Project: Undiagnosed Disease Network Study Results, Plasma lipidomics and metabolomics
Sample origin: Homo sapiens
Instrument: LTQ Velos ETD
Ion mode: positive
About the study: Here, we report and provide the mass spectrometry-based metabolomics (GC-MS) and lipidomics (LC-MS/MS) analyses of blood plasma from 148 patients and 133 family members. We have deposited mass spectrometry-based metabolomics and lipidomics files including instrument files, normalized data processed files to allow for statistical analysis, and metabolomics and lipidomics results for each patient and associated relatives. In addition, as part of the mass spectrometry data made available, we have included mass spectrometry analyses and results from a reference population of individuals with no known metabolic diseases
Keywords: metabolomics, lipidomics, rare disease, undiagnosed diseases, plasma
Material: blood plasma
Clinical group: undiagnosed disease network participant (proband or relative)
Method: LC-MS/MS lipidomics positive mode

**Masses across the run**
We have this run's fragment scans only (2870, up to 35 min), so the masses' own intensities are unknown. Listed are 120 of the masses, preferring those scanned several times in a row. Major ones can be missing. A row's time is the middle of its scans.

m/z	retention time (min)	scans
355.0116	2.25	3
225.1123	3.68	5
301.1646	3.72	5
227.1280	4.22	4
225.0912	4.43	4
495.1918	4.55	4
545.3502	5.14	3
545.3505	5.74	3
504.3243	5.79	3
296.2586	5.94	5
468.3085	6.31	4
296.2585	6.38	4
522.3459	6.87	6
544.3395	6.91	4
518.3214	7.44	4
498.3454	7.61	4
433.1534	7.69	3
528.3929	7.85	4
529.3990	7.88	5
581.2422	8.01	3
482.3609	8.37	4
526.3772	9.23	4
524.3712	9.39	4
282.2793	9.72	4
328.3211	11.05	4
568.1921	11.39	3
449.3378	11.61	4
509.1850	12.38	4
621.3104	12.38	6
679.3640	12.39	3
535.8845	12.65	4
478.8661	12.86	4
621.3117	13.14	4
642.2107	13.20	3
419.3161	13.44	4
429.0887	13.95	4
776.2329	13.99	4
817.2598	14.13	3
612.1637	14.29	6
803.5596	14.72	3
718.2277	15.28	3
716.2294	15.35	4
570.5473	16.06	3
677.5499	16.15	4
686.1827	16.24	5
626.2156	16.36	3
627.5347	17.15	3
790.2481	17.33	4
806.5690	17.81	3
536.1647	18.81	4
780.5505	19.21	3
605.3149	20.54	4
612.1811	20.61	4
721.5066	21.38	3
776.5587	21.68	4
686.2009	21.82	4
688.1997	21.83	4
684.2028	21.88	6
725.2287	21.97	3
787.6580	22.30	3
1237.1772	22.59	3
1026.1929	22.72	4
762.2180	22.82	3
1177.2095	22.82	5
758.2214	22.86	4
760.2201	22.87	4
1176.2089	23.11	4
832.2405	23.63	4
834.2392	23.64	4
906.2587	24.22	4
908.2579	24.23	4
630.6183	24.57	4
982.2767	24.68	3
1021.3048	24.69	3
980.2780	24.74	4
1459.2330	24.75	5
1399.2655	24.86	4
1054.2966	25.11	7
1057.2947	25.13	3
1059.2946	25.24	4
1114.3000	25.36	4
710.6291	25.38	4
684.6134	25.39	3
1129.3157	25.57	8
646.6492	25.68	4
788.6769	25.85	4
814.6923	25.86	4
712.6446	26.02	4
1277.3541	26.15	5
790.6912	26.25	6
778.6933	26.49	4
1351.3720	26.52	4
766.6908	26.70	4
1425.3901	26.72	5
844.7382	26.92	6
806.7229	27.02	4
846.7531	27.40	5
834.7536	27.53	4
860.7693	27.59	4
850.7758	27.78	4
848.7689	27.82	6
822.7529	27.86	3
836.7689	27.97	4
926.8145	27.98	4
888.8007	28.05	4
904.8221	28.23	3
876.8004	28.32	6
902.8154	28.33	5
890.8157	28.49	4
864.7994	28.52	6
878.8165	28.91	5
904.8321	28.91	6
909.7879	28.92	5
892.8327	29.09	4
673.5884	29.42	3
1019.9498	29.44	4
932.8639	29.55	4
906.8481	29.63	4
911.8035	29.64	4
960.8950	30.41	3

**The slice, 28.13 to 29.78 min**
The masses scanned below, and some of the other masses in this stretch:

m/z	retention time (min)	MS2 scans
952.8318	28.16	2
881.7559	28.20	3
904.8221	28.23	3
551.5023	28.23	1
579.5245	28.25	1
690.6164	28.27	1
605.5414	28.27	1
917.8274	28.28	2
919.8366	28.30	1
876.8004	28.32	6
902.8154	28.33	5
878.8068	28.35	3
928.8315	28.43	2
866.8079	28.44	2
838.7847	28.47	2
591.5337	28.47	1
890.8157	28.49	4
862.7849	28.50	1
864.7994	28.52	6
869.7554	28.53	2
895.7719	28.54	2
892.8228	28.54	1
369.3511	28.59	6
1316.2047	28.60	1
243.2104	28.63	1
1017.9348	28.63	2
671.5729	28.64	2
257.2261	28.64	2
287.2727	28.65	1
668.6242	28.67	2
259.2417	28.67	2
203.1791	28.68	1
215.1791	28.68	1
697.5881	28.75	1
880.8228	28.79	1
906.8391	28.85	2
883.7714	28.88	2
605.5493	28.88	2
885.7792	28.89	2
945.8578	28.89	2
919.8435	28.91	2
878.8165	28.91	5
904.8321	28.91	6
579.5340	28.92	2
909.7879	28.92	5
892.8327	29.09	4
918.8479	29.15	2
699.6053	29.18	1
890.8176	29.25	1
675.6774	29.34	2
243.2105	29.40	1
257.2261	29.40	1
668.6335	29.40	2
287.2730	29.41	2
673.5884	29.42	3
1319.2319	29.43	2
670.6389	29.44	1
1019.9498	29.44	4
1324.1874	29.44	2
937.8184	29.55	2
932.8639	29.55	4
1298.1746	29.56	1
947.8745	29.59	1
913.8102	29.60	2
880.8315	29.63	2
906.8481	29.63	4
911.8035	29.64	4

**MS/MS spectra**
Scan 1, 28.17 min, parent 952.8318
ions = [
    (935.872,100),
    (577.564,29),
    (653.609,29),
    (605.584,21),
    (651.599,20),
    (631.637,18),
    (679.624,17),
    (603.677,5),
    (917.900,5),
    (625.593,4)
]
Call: Tentative composition C61H110NO6+.

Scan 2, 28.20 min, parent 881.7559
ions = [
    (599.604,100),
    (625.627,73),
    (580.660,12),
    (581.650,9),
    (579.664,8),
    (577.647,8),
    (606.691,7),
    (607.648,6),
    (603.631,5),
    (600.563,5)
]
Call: Composition C55H102NaO6+; not identified further. This scan alone may not settle the call.

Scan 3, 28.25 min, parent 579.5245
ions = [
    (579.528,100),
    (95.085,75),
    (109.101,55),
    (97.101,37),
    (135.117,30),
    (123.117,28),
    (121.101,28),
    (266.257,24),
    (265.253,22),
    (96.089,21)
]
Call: By mass alone: 135.117 C10H15+, 123.117 C9H15+, 121.101 C9H13+, 109.101 C8H13+, 97.101 C7H13+, 95.085 C7H11+. Candidate ion formulas, none certain: C39H67N2O+ 0.19. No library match.

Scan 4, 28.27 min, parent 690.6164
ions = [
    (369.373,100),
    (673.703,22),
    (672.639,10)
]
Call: Probably CE 20:4, C47H76O2, as [M+NH4]+. This scan alone may not settle the call.
Peak assignments: 369.373 C24H49O2+

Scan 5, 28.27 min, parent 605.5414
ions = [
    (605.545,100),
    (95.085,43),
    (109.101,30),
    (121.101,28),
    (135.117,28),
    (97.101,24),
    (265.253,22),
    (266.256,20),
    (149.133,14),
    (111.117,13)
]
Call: By mass alone: 149.133 C11H17+, 135.117 C10H15+, 121.101 C9H13+, 111.117 C8H15+, 109.101 C8H13+, 97.101 C7H13+, 95.085 C7H11+. Formula: undetermined. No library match.

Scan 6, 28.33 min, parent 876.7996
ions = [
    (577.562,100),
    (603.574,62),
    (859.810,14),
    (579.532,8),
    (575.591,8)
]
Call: Composition C55H106NO6+; not identified further. This scan alone may not settle the call.

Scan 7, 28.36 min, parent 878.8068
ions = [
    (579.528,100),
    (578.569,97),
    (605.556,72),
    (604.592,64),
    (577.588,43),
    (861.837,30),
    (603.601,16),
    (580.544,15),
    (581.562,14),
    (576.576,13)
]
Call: Tentative composition C55H106NO6+. What was isolated is the M+2 isotope of that ion.

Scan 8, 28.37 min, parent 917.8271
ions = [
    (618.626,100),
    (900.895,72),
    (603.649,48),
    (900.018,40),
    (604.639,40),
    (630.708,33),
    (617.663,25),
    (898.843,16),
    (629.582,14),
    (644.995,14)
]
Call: Tentative composition C57H109N2O6+. This ion alone may not settle the call.

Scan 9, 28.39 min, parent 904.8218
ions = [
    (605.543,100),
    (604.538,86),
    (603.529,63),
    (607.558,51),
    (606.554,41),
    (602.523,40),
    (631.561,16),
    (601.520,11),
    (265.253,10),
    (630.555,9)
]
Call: Composition C57H108NO6+; not identified further. What was isolated is the M+2 isotope of that ion.

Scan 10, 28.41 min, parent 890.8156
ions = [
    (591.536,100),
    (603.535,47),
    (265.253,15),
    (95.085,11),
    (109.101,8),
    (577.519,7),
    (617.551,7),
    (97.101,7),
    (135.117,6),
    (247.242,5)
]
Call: Lipid: TG 53:2 (C56H104O6, [M+NH4]+).
Peak assignments: 95.085 C7H11+ | 97.101 C7H13+ | 109.101 C8H13+ | 135.117 C10H15+ | 247.242 C18H31+ | 265.253 C18H33O+ | 577.519 C37H69O4+ | 591.536 C38H71O4+ | 603.535 C39H71O4+ | 617.551 C40H73O4+

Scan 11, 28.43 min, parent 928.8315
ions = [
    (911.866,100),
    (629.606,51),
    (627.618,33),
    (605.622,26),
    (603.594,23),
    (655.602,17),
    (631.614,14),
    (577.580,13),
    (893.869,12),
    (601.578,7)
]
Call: Composition C59H110NO6+; not identified further. Class: Glycerolipids. This scan alone may not settle the call.
Peak assignments: 601.578 C37H77O5+ | 605.622 C41H81O2+ | 629.606 C39H81O5+ | 655.602 C44H79O3+

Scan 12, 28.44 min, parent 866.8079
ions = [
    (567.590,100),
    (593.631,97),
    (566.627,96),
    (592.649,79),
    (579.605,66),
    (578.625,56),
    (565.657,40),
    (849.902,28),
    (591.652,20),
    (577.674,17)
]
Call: Tentative composition C54H106NO6+. What was isolated is the M+2 isotope of that ion.

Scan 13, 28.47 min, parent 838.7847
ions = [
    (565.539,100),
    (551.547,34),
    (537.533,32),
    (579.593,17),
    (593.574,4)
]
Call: Composition C52H104NO6+; not identified further. This scan alone may not settle the call.

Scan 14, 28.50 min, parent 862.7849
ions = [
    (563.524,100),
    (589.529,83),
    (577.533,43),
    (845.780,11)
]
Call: Tentative composition C54H104NO6+.

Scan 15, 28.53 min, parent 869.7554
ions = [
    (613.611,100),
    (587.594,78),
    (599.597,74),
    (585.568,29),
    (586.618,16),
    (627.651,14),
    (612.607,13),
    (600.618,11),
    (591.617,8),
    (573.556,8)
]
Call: Ion C54H102NaO6+, likely [M+Na]+ of C54H102O6; structure open. Class: Glycerolipids. This scan alone may not settle the call.
Peak assignments: 573.556 C37H74NaO2+ | 599.597 C38H79O4+ | 613.611 C39H81O4+

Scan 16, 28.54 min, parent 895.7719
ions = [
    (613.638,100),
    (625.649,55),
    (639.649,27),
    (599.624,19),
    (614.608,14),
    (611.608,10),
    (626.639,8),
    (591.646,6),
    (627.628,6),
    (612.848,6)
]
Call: Comes out with scan 10, and the two masses fit one molecule, C56H104O6, as [M+NH4]+ there and [M+Na]+ here. That would make the ion C56H104NaO6+.

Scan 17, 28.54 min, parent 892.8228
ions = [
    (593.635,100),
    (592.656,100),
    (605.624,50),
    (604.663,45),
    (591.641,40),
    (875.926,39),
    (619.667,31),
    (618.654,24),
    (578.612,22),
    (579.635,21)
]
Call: Tentative composition C56H108NO6+. What was isolated is the M+2 isotope of that ion.

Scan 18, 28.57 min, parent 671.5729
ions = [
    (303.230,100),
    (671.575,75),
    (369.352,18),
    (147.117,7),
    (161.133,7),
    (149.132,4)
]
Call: Tentatively the lipid CE 18:2 (C45H76O2, [M+Na]+).
Peak assignments: 147.117 C11H15+ | 149.132 C11H17+ | 161.133 C12H17+ | 303.230 C18H32NaO2+ | 369.352 C27H45+ | 671.575 precursor

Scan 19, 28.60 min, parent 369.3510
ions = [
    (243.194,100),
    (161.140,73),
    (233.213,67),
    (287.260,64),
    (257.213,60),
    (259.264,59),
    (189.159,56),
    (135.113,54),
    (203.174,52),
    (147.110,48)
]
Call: Tentative composition C27H45+. This scan alone may not settle the call. Some main peaks are unassigned, so the spectrum may be mixed.

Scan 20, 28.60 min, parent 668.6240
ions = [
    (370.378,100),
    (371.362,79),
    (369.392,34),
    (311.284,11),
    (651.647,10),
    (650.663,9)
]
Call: Tentative composition C45H80NO2+. What was isolated is the M+2 isotope of that ion.

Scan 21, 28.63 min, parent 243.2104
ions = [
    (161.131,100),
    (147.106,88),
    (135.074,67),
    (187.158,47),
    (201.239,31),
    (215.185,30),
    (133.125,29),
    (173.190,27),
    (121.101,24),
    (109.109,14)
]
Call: Composition C18H27+; not identified further. This scan alone may not settle the call. Some main peaks are unassigned, so the spectrum may be mixed.

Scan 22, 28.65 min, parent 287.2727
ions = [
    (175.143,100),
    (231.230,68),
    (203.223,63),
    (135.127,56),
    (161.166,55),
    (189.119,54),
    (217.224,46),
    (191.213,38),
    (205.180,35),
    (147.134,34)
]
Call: Formula: undetermined. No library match.

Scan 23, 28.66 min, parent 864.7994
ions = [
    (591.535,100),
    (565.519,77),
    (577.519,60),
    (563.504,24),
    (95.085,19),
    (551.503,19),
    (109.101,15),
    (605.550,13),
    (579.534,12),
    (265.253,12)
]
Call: Elutes with scan 15, and the two masses fit one molecule, C54H102O6, as [M+Na]+ there and [M+NH4]+ here. Level 3: TG 51:1 | C54H102O6 | [M+NH4]+.
Peak assignments: 95.085 C7H11+ | 109.101 C8H13+ | 265.253 C18H33O+ | 551.503 C35H67O4+ | 563.504 C36H67O4+ | 565.519 C36H69O4+ | 577.519 C37H69O4+ | 579.534 C37H71O4+ | 591.535 C38H71O4+ | 605.550 C39H73O4+

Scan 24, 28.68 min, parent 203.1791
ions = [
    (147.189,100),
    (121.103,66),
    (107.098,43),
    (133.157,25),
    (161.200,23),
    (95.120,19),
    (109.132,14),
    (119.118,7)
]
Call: Tentative composition C15H23+. This scan alone may not settle the call. Some main peaks are unassigned, so the spectrum may be mixed.

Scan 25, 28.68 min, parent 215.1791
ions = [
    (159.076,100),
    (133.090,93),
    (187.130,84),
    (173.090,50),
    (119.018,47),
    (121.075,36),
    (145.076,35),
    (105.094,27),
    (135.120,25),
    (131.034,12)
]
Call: Formula: undetermined. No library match.

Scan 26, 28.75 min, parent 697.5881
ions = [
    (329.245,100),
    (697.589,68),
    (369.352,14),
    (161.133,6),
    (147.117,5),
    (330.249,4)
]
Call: Ion C47H78NaO2+, likely [M+Na]+ of C47H78O2; structure open. Class: Steroids and steroid derivatives.
Peak assignments: 147.117 C11H15+ | 161.133 C12H17+ | 329.245 C20H34NaO2+ | 369.352 C27H45+ | 697.589 precursor

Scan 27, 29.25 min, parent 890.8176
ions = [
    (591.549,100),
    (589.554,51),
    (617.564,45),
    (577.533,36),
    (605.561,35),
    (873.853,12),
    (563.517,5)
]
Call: Tentative composition C56H108NO6+.

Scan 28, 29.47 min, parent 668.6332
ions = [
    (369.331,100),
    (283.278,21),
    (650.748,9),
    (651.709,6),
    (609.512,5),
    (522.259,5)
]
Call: Composition C45H82NO2+; not identified further. This scan alone may not settle the call. Some main peaks are unassigned, so the spectrum may be mixed.

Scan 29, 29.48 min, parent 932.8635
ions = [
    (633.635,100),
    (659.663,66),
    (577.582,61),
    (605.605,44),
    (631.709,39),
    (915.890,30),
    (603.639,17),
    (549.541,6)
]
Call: Tentative composition C59H114NO6+.

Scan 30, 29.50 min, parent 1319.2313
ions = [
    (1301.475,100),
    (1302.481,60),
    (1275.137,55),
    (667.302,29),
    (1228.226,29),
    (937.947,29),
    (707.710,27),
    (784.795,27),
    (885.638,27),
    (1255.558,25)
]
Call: Tentative composition C90H160NO4+. This ion alone may not settle the call.

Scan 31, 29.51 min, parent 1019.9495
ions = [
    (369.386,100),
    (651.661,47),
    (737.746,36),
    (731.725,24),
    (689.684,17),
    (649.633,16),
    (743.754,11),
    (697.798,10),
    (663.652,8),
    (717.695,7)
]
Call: Tentative composition C72H123O2+. This scan alone may not settle the call. Some main peaks are unassigned, so the spectrum may be mixed.

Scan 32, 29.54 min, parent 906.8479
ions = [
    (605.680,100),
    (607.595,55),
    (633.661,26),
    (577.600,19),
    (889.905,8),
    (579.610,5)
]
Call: Tentative composition C57H112NO6+. This scan alone may not settle the call.

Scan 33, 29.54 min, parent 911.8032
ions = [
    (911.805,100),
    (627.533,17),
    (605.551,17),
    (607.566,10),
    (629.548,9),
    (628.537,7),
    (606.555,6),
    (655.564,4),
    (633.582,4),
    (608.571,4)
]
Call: Ion C57H108NaO6+, likely [M+Na]+ of C57H108O6; structure open.
Peak assignments: 605.551 C39H73O4+ | 627.533 C39H72NaO4+ | 655.564 C41H76NaO4+ | 911.805 precursor

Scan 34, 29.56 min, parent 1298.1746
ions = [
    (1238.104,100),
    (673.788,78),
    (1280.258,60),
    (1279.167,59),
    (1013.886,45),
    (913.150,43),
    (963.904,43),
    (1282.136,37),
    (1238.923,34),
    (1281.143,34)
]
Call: Tentative composition C90H153O4+. This ion alone may not settle the call.

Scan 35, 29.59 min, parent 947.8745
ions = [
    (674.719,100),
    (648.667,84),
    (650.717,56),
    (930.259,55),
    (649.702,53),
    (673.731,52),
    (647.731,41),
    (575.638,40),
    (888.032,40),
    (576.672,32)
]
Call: Tentative composition C59H115N2O6+. This ion alone may not settle the call.
Peak assignments: 648.667 C43H86NO2+ | 650.717 C44H92NO+ | 673.731 C46H93N2+ | 674.719 C46H92NO+

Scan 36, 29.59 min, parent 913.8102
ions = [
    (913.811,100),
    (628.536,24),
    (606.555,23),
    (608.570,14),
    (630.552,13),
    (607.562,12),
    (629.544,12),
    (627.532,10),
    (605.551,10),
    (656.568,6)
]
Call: Tentative composition C57H108NaO6+. What was isolated is the M+2 isotope of that ion.

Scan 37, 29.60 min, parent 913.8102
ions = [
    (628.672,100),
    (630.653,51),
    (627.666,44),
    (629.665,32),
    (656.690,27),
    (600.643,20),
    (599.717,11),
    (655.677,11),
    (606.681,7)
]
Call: Tentative composition C57H108NaO6+. What was isolated is the M+2 isotope of that ion.

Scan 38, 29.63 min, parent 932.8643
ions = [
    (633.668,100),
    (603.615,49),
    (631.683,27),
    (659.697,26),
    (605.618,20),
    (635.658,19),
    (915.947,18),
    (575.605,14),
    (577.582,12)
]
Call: Composition C59H114NO6+; not identified further. This scan alone may not settle the call.

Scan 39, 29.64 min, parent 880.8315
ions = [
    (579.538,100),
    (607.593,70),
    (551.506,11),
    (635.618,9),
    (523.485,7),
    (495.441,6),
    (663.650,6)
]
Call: Tentative composition C55H110NO6+. This scan alone may not settle the call.

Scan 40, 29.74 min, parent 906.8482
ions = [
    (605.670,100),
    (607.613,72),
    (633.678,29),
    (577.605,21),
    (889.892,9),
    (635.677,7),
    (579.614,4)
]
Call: Appears at about the same time as scan 33, and the two masses fit one molecule, C57H108O6, as [M+Na]+ there and [M+NH4]+ here. The ion is then C57H112NO6+.

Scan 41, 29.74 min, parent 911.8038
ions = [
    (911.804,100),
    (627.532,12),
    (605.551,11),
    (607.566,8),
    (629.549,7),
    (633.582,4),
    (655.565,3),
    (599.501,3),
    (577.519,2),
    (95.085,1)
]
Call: Ion C57H108NaO6+, likely [M+Na]+ of C57H108O6; structure open. Class: Glycerolipids.
Peak assignments: 95.085 C7H11+ | 599.501 C37H68NaO4+ | 627.532 C39H72NaO4+ | 655.565 C41H76NaO4+ | 911.804 precursor

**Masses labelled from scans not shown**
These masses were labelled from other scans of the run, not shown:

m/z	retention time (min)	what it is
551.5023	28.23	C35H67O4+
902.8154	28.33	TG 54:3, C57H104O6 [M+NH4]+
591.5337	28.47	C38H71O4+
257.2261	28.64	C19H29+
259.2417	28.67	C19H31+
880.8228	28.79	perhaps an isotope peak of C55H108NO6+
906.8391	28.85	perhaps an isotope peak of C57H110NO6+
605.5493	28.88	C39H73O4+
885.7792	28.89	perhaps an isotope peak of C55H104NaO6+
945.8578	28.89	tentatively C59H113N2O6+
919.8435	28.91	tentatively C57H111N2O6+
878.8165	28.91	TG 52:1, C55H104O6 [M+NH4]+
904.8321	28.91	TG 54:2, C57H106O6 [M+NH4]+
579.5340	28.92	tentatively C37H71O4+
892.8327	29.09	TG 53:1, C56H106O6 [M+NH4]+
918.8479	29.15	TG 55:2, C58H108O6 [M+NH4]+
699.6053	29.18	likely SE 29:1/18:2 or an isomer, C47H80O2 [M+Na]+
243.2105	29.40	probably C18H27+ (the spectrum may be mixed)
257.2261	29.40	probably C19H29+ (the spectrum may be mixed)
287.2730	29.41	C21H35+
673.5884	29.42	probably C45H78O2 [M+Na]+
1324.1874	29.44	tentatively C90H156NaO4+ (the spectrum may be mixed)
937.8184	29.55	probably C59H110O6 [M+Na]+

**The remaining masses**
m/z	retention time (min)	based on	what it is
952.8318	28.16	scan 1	tentatively C61H110NO6+
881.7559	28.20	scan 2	probably C55H102NaO6+
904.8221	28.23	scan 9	perhaps an isotope peak of C57H108NO6+
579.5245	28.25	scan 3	not assigned
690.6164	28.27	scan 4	likely CE 20:4, C47H76O2 [M+NH4]+
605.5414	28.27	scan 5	not assigned
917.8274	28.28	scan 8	tentatively C57H109N2O6+
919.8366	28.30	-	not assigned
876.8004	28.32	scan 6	probably C55H106NO6+
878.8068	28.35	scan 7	perhaps an isotope peak of C55H106NO6+
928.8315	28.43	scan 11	probably C59H110NO6+
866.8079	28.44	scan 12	perhaps an isotope peak of C54H106NO6+
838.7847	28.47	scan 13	probably C52H104NO6+
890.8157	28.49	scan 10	TG 53:2, C56H104O6 [M+NH4]+
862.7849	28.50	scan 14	tentatively C54H104NO6+
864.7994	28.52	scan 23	TG 51:1, C54H102O6 [M+NH4]+
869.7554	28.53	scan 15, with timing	probably [M+Na]+ of the molecule that gives 864.7994 (TG 51:1)
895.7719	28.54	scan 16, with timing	probably [M+Na]+ of the molecule that gives 890.8157 (TG 53:2)
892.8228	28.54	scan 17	perhaps an isotope peak of C56H108NO6+
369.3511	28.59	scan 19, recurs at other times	tentatively C27H45+ (the spectrum may be mixed) (perhaps background, or a peak's tail)
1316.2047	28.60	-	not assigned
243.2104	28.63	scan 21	probably C18H27+ (the spectrum may be mixed)
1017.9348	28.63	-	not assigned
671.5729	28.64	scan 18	tentatively CE 18:2, C45H76O2 [M+Na]+
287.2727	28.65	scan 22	not assigned
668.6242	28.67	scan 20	perhaps an isotope peak of C45H80NO2+
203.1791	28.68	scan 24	tentatively C15H23+ (the spectrum may be mixed)
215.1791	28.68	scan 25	not assigned
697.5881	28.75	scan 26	probably C47H78O2 [M+Na]+
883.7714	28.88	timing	probably [M+Na]+ of the molecule that gives 878.8165 (TG 52:1)
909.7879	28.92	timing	probably [M+Na]+ of the molecule that gives 904.8321 (TG 54:2)
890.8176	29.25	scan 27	tentatively C56H108NO6+
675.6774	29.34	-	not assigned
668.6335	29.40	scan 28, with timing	probably [M+NH4]+ of the molecule that gives 673.5884 (C45H78O2)
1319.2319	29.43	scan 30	tentatively C90H160NO4+
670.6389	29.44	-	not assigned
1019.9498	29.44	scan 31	tentatively C72H123O2+ (the spectrum may be mixed)
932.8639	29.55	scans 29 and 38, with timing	probably [M+NH4]+ of the molecule that gives 937.8184 (C59H110O6)
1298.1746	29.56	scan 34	tentatively C90H153O4+
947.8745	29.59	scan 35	tentatively C59H115N2O6+
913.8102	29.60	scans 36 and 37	perhaps an isotope peak of C57H108NaO6+
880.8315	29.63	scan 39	tentatively C55H110NO6+
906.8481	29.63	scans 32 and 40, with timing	probably [M+NH4]+ of the molecule that gives 911.8035 (C57H108O6)
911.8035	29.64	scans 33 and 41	probably C57H108O6 [M+Na]+

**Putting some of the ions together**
- At 28.49 min, 2 masses probably come from one molecule, TG 53:2 (C56H104O6): 890.8157 [M+NH4]+ and 895.7719 [M+Na]+.
- At 28.52 min, 2 masses probably come from one molecule, TG 51:1 (C54H102O6): 864.7994 [M+NH4]+ and 869.7554 [M+Na]+.
- At 28.91 min, 2 masses probably come from one molecule, TG 52:1 (C55H104O6): 878.8165 [M+NH4]+ and 883.7714 [M+Na]+.
- At 28.91 min, 2 masses probably come from one molecule, TG 54:2 (C57H106O6): 904.8321 [M+NH4]+ and 909.7879 [M+Na]+.
- At 29.42 min, 2 masses probably come from one molecule, C45H78O2: 673.5884 [M+Na]+ and 668.6335 [M+NH4]+.
- At 29.55 min, 2 masses probably come from one molecule, C59H110O6: 937.8184 [M+Na]+ and 932.8639 [M+NH4]+.
- At 29.64 min, 2 masses probably come from one molecule, C57H108O6: 911.8035 [M+Na]+ and 906.8481 [M+NH4]+.